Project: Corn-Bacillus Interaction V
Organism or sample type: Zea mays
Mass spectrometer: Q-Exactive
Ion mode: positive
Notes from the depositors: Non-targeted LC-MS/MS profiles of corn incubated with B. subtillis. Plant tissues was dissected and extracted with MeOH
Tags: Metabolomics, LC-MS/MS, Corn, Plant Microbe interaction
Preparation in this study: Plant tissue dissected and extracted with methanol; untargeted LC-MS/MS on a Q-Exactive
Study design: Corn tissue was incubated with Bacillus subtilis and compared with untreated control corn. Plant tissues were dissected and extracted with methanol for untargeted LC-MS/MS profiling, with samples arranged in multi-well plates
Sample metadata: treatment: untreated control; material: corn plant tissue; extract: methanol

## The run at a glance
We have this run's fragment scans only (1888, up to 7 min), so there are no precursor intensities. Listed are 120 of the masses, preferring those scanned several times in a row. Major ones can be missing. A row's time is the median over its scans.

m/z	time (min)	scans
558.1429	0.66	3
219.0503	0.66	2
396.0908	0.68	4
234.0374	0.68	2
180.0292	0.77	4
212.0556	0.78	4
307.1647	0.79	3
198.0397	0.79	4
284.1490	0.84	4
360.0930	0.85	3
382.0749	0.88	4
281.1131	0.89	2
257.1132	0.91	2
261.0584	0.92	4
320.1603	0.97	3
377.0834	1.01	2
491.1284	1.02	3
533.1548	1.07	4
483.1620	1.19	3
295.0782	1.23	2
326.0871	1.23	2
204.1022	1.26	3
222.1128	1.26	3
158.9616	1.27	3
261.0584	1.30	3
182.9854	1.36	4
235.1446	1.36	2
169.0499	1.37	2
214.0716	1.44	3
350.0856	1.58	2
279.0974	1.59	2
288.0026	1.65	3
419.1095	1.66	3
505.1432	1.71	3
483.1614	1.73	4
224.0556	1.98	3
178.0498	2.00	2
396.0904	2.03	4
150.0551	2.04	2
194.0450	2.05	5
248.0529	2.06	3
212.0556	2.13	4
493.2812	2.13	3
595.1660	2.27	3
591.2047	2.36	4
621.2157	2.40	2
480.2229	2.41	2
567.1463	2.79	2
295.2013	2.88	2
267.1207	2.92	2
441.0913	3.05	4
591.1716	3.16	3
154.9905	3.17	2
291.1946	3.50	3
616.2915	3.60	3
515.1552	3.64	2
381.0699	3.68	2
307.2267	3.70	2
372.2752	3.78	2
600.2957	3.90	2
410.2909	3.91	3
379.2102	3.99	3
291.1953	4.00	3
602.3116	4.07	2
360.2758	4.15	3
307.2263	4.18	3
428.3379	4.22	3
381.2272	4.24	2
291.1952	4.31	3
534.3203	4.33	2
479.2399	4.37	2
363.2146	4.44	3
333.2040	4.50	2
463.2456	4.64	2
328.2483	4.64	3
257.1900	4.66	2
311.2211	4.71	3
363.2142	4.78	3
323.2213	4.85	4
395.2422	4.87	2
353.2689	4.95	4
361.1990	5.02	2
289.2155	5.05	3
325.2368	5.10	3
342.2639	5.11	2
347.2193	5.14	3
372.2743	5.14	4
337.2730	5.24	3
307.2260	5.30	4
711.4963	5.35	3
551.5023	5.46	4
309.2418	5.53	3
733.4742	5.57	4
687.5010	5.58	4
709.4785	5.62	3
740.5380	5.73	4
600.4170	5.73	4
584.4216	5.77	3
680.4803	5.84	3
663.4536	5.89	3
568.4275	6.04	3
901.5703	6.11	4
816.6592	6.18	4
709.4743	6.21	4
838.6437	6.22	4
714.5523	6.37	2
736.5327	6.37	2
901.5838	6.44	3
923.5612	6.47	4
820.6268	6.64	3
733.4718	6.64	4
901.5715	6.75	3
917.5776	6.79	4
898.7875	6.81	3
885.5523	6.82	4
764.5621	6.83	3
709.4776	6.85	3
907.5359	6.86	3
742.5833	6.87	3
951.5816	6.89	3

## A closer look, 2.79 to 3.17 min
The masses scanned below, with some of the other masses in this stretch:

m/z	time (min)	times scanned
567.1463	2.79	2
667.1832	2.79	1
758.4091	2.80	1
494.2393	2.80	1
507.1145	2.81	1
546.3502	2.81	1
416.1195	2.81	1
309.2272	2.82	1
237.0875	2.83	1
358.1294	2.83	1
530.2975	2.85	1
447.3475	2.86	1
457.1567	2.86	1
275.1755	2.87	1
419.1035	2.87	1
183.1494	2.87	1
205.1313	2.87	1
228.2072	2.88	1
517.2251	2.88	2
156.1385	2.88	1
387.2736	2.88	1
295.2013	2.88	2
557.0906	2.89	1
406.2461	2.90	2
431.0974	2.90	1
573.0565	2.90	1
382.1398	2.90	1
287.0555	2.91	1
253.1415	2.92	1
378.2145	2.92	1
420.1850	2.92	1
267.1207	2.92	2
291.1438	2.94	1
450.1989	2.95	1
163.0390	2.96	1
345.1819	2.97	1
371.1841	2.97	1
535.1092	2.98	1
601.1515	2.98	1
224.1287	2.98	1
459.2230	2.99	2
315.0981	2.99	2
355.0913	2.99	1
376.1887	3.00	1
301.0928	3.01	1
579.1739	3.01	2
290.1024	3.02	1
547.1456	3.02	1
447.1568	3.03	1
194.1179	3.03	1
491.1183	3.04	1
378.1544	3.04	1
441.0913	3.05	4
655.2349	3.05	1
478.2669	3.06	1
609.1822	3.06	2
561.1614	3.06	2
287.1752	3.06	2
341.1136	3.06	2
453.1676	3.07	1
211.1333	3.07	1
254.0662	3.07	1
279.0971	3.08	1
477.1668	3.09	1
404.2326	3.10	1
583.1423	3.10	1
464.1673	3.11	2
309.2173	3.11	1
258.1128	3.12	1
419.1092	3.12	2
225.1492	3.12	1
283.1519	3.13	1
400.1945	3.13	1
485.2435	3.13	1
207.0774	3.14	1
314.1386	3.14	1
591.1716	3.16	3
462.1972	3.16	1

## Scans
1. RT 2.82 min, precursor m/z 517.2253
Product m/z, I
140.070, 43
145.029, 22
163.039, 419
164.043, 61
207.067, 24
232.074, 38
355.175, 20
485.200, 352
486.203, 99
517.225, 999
C22H38NaO12+; most likely C22H38O12 as [M+Na]+. No structure assigned. A better scan would help confirm this. Estimated probability 0.80.
Assigned peaks: m/z 517.225 precursor | m/z 485.200 C21H34NaO11+ (loss of CH4O) | m/z 163.039 C9H7O3+ | m/z 145.029 C9H5O2+

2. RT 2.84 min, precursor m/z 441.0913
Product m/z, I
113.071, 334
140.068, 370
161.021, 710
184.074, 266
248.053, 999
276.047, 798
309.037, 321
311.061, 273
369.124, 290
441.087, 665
Low-mass fragments fit 113.071 C5H9N2O+.

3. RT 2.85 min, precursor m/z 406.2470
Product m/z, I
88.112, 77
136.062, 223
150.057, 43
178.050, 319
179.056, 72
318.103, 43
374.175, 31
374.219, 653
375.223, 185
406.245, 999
Mass differences fit CH4O to 374.219. Low-mass fragments fit 88.112 C5H14N+.

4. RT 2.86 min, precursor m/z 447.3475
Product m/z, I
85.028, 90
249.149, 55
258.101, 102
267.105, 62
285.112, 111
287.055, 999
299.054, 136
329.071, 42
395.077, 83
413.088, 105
Best ion formula, uncertain: C28H47O4+. A better scan would help confirm this. Much of the strong signal is not assigned to this ion.

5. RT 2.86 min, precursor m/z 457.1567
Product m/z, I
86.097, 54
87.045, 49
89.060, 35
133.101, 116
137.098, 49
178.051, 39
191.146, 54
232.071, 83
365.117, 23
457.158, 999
C21H26N2NaO8+; most likely C21H26N2O8 as [M+Na]+. No structure assigned. Estimated probability 0.78. Likely class: Benzene and substituted derivatives. This ion alone may not settle the call.
Assigned peaks: m/z 457.158 precursor | m/z 178.051 C9H8NO3+ | m/z 133.101 C10H13+ | m/z 89.060 C4H9O2+ | m/z 87.045 C4H7O2+ | m/z 86.097 C5H12N+

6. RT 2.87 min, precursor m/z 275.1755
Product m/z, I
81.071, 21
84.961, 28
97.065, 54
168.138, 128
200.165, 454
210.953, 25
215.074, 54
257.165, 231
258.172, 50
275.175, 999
Ion formula C16H23N2O2+; adduct and structure open.

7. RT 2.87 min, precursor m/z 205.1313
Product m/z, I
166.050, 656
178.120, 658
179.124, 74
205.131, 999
Best ion formula, uncertain: C10H18N2NaO+.

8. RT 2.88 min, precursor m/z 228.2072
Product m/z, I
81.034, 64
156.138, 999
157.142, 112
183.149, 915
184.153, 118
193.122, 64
Best ion formula, uncertain: C12H26N3O+. A better scan would help confirm this. Estimated probability 0.84.
Assigned peaks: m/z 183.149 C10H19N2O+ (loss of C2H7N) | m/z 156.138 C9H18NO+ (loss of C3H8N2) | m/z 81.034 C5H5O+

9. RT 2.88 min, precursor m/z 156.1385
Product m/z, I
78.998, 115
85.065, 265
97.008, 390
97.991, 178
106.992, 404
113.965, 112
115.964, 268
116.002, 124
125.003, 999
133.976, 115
Best ion formula, uncertain: C9H18NO+. May be an in-source fragment. Much of the strong signal is not assigned to this ion.

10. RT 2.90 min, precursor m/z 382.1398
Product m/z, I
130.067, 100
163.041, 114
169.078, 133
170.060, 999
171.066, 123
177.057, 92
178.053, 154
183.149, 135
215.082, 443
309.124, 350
C20H20N3O5+; most likely C20H19N3O5 as [M+H]+. No structure assigned. Estimated probability 0.73.
Assigned peaks: m/z 309.124 C18H17N2O3+ (loss of C2H3NO2) | m/z 215.082 C12H11N2O2+ | m/z 170.060 C11H8NO+

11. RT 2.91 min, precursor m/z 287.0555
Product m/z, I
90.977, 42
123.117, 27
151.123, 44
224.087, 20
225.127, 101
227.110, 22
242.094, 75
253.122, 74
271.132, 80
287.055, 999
Best ion formula, uncertain: C15H11O6+. A better scan would help confirm this.

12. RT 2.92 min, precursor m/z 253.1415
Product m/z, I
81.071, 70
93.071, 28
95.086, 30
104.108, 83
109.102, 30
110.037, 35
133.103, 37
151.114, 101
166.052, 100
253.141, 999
Low-mass fragments fit 109.102 C8H13+, 104.108 C5H14NO+, 95.086 C7H11+, 81.071 C6H9+. Commonly read as 104.108 (choline), though other structures fit.

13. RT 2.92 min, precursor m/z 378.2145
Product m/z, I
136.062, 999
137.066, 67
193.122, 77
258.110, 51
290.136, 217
Best ion formula, uncertain: C18H28N5O4+. Estimated probability 0.70.
Assigned peaks: m/z 290.136 C14H18N4O3+• | m/z 193.122 C12H17O2+ | m/z 136.062 C5H6N5+
Structure candidates for C18H27N5O4 [M+H]+, most likely first: COC(=O)CCCCCCCC1OC(n2cnc3c(N)ncnc32)CC1O (in silico) 13% | other 87%

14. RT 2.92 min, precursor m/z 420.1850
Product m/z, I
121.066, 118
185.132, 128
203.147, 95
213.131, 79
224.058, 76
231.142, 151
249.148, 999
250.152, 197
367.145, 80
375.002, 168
Unassigned.

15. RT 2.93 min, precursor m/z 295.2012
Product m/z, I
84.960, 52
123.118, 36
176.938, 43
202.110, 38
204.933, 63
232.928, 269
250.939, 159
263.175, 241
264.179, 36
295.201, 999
Mass differences fit CH4O to 263.175.

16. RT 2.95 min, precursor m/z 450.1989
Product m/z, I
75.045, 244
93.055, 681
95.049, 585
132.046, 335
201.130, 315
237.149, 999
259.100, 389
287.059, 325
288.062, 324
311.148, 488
Low-mass fragments fit 93.055 C3H9O3+, 75.045 C3H7O2+.

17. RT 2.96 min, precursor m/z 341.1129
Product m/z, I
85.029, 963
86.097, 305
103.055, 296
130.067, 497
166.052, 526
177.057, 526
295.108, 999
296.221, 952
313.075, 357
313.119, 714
Mass differences fit CO to 313.119, CH2O2 to 295.108. Low-mass fragments fit 103.055 C8H7+, 86.097 C5H12N+, 85.029 C4H5O2+. Commonly read as 86.097 (leucine or isoleucine immonium), though other structures fit.

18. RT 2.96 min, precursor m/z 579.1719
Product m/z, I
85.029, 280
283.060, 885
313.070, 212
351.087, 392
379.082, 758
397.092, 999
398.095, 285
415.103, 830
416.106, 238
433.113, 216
C27H30O14, [M+H]+: isovitexin 2''-O-rhamnoside or an isomer (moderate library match). CC1OC(OC2C(c3c(O)cc4oc(-c5ccc(O)cc5)cc(=O)c4c3O)OC(CO)C(O)C2O)C(O)C(O)C1O Alternative with the same formula: Vitexin-2''-O-rhamnoside (CC1OC(OC2C(c3c(O)cc(O)c4c(=O)cc(-c5ccc(O)cc5)oc34)OC(CO)C(O)C2O)C(O)C(O)C1O). Belongs to Phenylpropanoids and polyketides > Flavonoids.
Assigned peaks: m/z 433.113 C21H21O10+ | m/z 415.103 C21H19O9+ | m/z 397.092 C21H17O8+ | m/z 351.087 C20H15O6+ | m/z 313.070 C17H13O6+ | m/z 283.060 C16H11O5+ | m/z 85.029 C4H5O2+

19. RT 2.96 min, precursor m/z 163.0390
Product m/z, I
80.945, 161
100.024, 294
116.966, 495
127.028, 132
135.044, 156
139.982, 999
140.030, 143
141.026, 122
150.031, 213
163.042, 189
Best ion formula, uncertain: C9H7O3+. Much of the strong signal is not assigned to this ion.

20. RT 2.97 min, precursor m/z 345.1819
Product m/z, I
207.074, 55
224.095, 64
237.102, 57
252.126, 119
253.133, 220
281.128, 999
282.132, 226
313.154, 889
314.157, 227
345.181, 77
C19H25N2O4+; most likely C19H24N2O4 as [M+H]+. No structure assigned. Estimated probability 0.86.
Assigned peaks: m/z 345.181 precursor | m/z 313.154 C18H21N2O3+ (loss of CH4O) | m/z 281.128 C17H17N2O2+ | m/z 253.133 C16H17N2O+ (loss of C3H8O3) | m/z 252.126 C16H16N2O+•

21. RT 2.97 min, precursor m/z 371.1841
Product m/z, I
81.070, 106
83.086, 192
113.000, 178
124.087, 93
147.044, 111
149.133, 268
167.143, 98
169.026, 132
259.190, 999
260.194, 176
Low-mass fragments fit 149.133 C11H17+, 83.086 C6H11+, 81.070 C6H9+.

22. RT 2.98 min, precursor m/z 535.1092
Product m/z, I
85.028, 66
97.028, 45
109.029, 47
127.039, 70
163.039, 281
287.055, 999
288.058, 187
[M+H]+ of C24H22O14; a weak lead is UNII-Y21Y84KXUM, O=C(O)CC(=O)OCC1OC(Oc2c(-c3ccc(O)cc3)oc3cc(O)cc(O)c3c2=O)C(O)C(O)C1O or something close to it. Estimated probability 0.67. Likely class: Flavonoids.
Assigned peaks: m/z 287.055 C15H11O6+ | m/z 163.039 C9H7O3+ | m/z 127.039 C6H7O3+ | m/z 109.029 C6H5O2+ | m/z 97.028 C5H5O2+ | m/z 85.028 C4H5O2+

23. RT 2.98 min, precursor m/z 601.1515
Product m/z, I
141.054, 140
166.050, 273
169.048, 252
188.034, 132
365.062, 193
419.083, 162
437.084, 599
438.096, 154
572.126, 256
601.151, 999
Comes out with scan 18, and the two masses fit one molecule, C27H30O14, as [M+H]+ there and [M+Na]+ here. Going by this scan only: [M+Na]+ of C27H30O14; a weak lead is Vitexin-2''-O-rhamnoside, CC1OC(OC2C(c3c(O)cc(O)c4c(=O)cc(-c5ccc(O)cc5)oc34)OC(CO)C(O)C2O)C(O)C(O)C1O or something close to it. Estimated probability 0.62.
Assigned peaks: m/z 601.151 precursor | m/z 437.084 C21H18NaO9+ | m/z 419.083 C16H19O13+ | m/z 365.062 C18H14NaO7+ | m/z 169.048 C6H10NaO4+ | m/z 141.054 C7H9O3+
Structure candidates for C27H30O14 [M+Na]+, most likely first: Vitexin-2''-O-rhamnoside, CC1OC(OC2C(c3c(O)cc(O)c4c(=O)cc(-c5ccc(O)cc5)oc34)OC(CO)C(O)C2O)C(O)C(O)C1O 14% | isovitexin 2''-O-rhamnoside, CC1OC(OC2C(c3c(O)cc4oc(-c5ccc(O)cc5)cc(=O)c4c3O)OC(CO)C(O)C2O)C(O)C(O)C1O 5% | other 81%

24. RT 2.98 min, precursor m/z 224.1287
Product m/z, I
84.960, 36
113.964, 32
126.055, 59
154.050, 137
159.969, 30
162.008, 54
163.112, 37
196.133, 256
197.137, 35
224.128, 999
Best ion formula, uncertain: C12H18NO3+. Estimated probability 0.59.
Assigned peaks: m/z 224.128 precursor | m/z 196.133 C11H18NO2+ (loss of CO) | m/z 163.112 C11H15O+ (loss of CH3NO2) | m/z 154.050 C7H8NO3+ (loss of C5H10) | m/z 126.055 C6H8NO2+ (loss of C6H10O)

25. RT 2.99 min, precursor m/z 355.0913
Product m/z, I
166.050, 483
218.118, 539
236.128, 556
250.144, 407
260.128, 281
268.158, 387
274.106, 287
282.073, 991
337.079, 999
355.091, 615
Mass differences fit H2O to 337.079.

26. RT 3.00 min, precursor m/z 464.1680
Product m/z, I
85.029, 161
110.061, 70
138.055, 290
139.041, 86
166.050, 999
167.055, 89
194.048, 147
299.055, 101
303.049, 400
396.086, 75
Low-mass fragments fit 110.061 C6H8NO+, 85.029 C4H5O2+.

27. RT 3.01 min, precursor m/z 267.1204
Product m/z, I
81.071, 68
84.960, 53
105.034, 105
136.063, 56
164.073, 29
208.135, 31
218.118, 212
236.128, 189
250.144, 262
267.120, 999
Best ion formula, uncertain: C12H20NaO5+. A better scan would help confirm this.

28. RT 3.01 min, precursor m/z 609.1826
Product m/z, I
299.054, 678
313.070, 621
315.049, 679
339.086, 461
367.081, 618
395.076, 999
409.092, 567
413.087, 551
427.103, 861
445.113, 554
Ion formula C28H33O15+; adduct and structure open. Estimated probability 0.99. Likely class: Flavonoids.
Assigned peaks: m/z 445.113 C22H21O10+ | m/z 427.103 C22H19O9+ | m/z 413.087 C21H17O9+ | m/z 367.081 C20H15O7+ | m/z 339.086 C19H15O6+ | m/z 315.049 C16H11O7+ | m/z 313.070 C17H13O6+ | m/z 299.054 C16H11O6+

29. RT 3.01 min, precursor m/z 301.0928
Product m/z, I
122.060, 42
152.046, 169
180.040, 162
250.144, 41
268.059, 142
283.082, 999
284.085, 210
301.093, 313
Best ion formula, uncertain: C14H13N4O4+. Estimated probability 0.67.
Assigned peaks: m/z 301.093 precursor | m/z 283.082 C14H11N4O3+ (loss of H2O) | m/z 268.059 C13H8N4O3+• | m/z 180.040 C7H6N3O3+ | m/z 152.046 C6H6N3O2+ | m/z 122.060 C7H8NO+

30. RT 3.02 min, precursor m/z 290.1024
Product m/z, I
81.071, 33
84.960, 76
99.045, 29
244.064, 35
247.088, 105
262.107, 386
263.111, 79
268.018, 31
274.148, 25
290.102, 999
C15H16NO5+; most likely C15H15NO5 as [M+H]+. No structure assigned. A better scan would help confirm this. Estimated probability 0.73.
Assigned peaks: m/z 290.102 precursor | m/z 262.107 C14H16NO4+ (loss of CO) | m/z 99.045 C5H7O2+ | m/z 81.071 C6H9+

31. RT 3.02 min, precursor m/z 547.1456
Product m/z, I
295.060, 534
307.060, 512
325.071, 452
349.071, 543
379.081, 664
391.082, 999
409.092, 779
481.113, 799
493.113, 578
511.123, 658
Ion formula C26H27O13+; adduct and structure open. Estimated probability 1.00. Likely class: Flavonoids.
Assigned peaks: m/z 511.123 C26H23O11+ (loss of 2 H2O) | m/z 493.113 C26H21O10+ (loss of 3 H2O) | m/z 481.113 C25H21O10+ | m/z 409.092 C22H17O8+ | m/z 379.081 C21H15O7+ | m/z 349.071 C20H13O6+ | m/z 325.071 C18H13O6+ | m/z 307.060 C18H11O5+ | m/z 295.060 C17H11O5+

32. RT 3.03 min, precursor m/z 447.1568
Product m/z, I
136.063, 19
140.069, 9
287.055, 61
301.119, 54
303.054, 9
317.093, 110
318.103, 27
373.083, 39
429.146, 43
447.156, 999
C20H28N2NaO6S+; most likely C20H28N2O6S as [M+Na]+. No structure assigned. A better scan would help confirm this. Estimated probability 0.71.
Assigned peaks: m/z 447.156 precursor | m/z 429.146 C20H26N2NaO5S+ (loss of H2O) | m/z 373.083 C16H18N2NaO5S+ (loss of C4H10O) | m/z 317.093 C14H18N2NaO3S+ | m/z 287.055 C10H16NaO6S+ | m/z 140.069 C5H11NNaO2+ | m/z 136.063 C7H8N2O+•

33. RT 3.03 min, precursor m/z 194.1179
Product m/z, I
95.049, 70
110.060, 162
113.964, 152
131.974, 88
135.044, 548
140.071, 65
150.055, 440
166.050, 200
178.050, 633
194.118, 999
C11H16NO2+; most likely C11H15NO2 as [M+H]+. No structure assigned. Estimated probability 0.71.
Assigned peaks: m/z 194.118 precursor | m/z 150.055 C8H8NO2+ (loss of C3H8) | m/z 140.071 C7H10NO2+ (loss of C4H6) | m/z 135.044 C8H7O2+ (loss of C3H9N) | m/z 110.060 C6H8NO+ (loss of C5H8O) | m/z 95.049 C6H7O+ (loss of C5H9NO)

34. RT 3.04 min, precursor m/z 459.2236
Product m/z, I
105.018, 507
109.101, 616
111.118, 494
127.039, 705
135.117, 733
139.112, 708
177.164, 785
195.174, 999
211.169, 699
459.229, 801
Mass differences fit C12H20O10 to 135.117. Low-mass fragments fit 135.117 C10H15+, 109.101 C8H13+, 105.018 C3H5O4+.

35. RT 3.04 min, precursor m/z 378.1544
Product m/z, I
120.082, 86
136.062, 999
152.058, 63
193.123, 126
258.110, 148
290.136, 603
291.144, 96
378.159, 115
Best ion formula, uncertain: C19H24NO7+.

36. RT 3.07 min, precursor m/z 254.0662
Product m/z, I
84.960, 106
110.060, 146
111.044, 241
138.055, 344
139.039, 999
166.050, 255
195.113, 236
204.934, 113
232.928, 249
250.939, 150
Best ion formula, uncertain: C11H12NO6+. Estimated probability 0.63.
Assigned peaks: m/z 166.050 C8H8NO3+ (loss of C3H4O3) | m/z 139.039 C7H7O3+ | m/z 138.055 C7H8NO2+ | m/z 111.044 C6H7O2+ | m/z 110.060 C6H8NO+

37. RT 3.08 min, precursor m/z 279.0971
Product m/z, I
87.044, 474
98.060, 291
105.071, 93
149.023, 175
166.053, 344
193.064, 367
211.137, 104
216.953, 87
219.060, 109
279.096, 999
Low-mass fragments fit 105.071 C8H9+, 87.044 C4H7O2+.

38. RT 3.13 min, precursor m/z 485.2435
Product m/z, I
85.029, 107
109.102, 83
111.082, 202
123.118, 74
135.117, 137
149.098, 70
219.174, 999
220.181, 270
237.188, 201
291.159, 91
Low-mass fragments fit 135.117 C10H15+, 123.118 C9H15+, 111.082 C7H11O+, 85.029 C4H5O2+.

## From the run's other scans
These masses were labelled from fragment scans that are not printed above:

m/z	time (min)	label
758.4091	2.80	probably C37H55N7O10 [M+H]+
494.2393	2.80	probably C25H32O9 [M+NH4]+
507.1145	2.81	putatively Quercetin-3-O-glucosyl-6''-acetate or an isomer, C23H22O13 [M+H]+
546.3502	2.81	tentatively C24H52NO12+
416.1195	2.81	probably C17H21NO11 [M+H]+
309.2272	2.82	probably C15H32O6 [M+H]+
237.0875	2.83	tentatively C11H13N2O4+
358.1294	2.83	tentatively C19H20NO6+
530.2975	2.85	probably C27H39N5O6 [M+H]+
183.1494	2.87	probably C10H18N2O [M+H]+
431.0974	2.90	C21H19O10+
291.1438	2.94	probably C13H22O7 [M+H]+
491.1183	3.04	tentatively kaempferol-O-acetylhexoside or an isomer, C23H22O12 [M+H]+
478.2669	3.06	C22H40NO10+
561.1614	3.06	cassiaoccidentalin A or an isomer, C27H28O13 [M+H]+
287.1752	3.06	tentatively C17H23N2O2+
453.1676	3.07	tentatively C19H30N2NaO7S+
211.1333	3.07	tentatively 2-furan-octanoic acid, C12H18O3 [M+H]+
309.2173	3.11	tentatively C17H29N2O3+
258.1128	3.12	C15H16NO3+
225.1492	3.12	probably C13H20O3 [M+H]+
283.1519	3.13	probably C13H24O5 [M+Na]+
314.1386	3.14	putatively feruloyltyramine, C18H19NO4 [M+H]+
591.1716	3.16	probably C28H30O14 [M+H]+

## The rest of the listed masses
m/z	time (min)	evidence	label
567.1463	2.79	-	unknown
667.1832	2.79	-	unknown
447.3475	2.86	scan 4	tentatively C28H47O4+ (the spectrum may be mixed)
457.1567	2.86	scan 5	probably C21H26N2O8 [M+Na]+
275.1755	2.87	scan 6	probably C16H23N2O2+
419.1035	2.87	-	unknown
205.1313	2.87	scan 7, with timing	probably [M+Na]+ of the molecule that gives 183.1494 (C10H18N2O)
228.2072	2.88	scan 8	tentatively C12H26N3O+
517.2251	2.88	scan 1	probably C22H38O12 [M+Na]+
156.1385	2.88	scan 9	tentatively C9H18NO+ (the spectrum may be mixed)
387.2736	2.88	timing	probably [2M+Na]+ of the molecule that gives 183.1494 (C10H18N2O)
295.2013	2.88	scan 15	unknown
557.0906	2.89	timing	probably [M+Na]+ of the molecule that gives 535.1092 (tentatively UNII-Y21Y84KXUM or an isomer)
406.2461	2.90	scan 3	unknown
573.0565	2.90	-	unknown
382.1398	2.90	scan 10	probably C20H19N3O5 [M+H]+
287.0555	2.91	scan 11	tentatively C15H11O6+
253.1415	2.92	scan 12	unknown
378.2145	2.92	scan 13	tentatively C18H28N5O4+
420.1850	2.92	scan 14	unknown
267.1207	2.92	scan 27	tentatively C12H20NaO5+
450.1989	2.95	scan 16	unknown
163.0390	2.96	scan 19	tentatively C9H7O3+ (the spectrum may be mixed)
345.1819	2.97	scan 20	probably C19H24N2O4 [M+H]+
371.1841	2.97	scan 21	unknown
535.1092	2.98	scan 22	tentatively UNII-Y21Y84KXUM or an isomer, C24H22O14 [M+H]+
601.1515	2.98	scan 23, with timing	tentatively Vitexin-2''-O-rhamnoside or an isomer, C27H30O14 [M+Na]+, though it may just be [M+Na]+ of the molecule that gives 579.1739 (tentatively isovitexin 2''-O-rhamnoside or an isomer)
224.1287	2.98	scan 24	tentatively C12H18NO3+
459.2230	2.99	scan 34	unknown
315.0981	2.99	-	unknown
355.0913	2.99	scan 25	unknown
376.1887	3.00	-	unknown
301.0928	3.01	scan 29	tentatively C14H13N4O4+
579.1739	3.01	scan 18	tentatively isovitexin 2''-O-rhamnoside or an isomer, C27H30O14 [M+H]+
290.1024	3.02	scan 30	probably C15H15NO5 [M+H]+
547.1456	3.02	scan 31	C26H27O13+
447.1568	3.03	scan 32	probably C20H28N2O6S [M+Na]+
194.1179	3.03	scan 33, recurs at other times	probably C11H15NO2 [M+H]+ (perhaps background, or a peak's tail)
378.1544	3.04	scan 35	tentatively C19H24NO7+
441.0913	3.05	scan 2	unknown
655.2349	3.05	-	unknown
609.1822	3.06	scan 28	C28H33O15+
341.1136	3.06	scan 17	unknown
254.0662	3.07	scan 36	tentatively C11H12NO6+
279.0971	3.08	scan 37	unknown
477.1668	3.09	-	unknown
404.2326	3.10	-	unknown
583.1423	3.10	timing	probably [M+Na]+ of the molecule that gives 561.1614 (cassiaoccidentalin A or an isomer)
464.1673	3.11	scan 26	unknown
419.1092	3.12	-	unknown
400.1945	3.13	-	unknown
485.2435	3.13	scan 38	unknown
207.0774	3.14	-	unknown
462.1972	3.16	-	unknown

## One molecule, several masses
- At 2.87 min, 3 masses probably come from one molecule, C10H18N2O: 183.1494 [M+H]+, 205.1313 [M+Na]+ and 387.2736 [2M+Na]+.
- At 2.98 min, 2 masses probably come from one molecule, tentatively UNII-Y21Y84KXUM or an isomer (C24H22O14): 535.1092 [M+H]+ and 557.0906 [M+Na]+.
- At 3.06 min, 2 masses probably come from one molecule, cassiaoccidentalin A or an isomer (C27H28O13): 561.1614 [M+H]+ and 583.1423 [M+Na]+.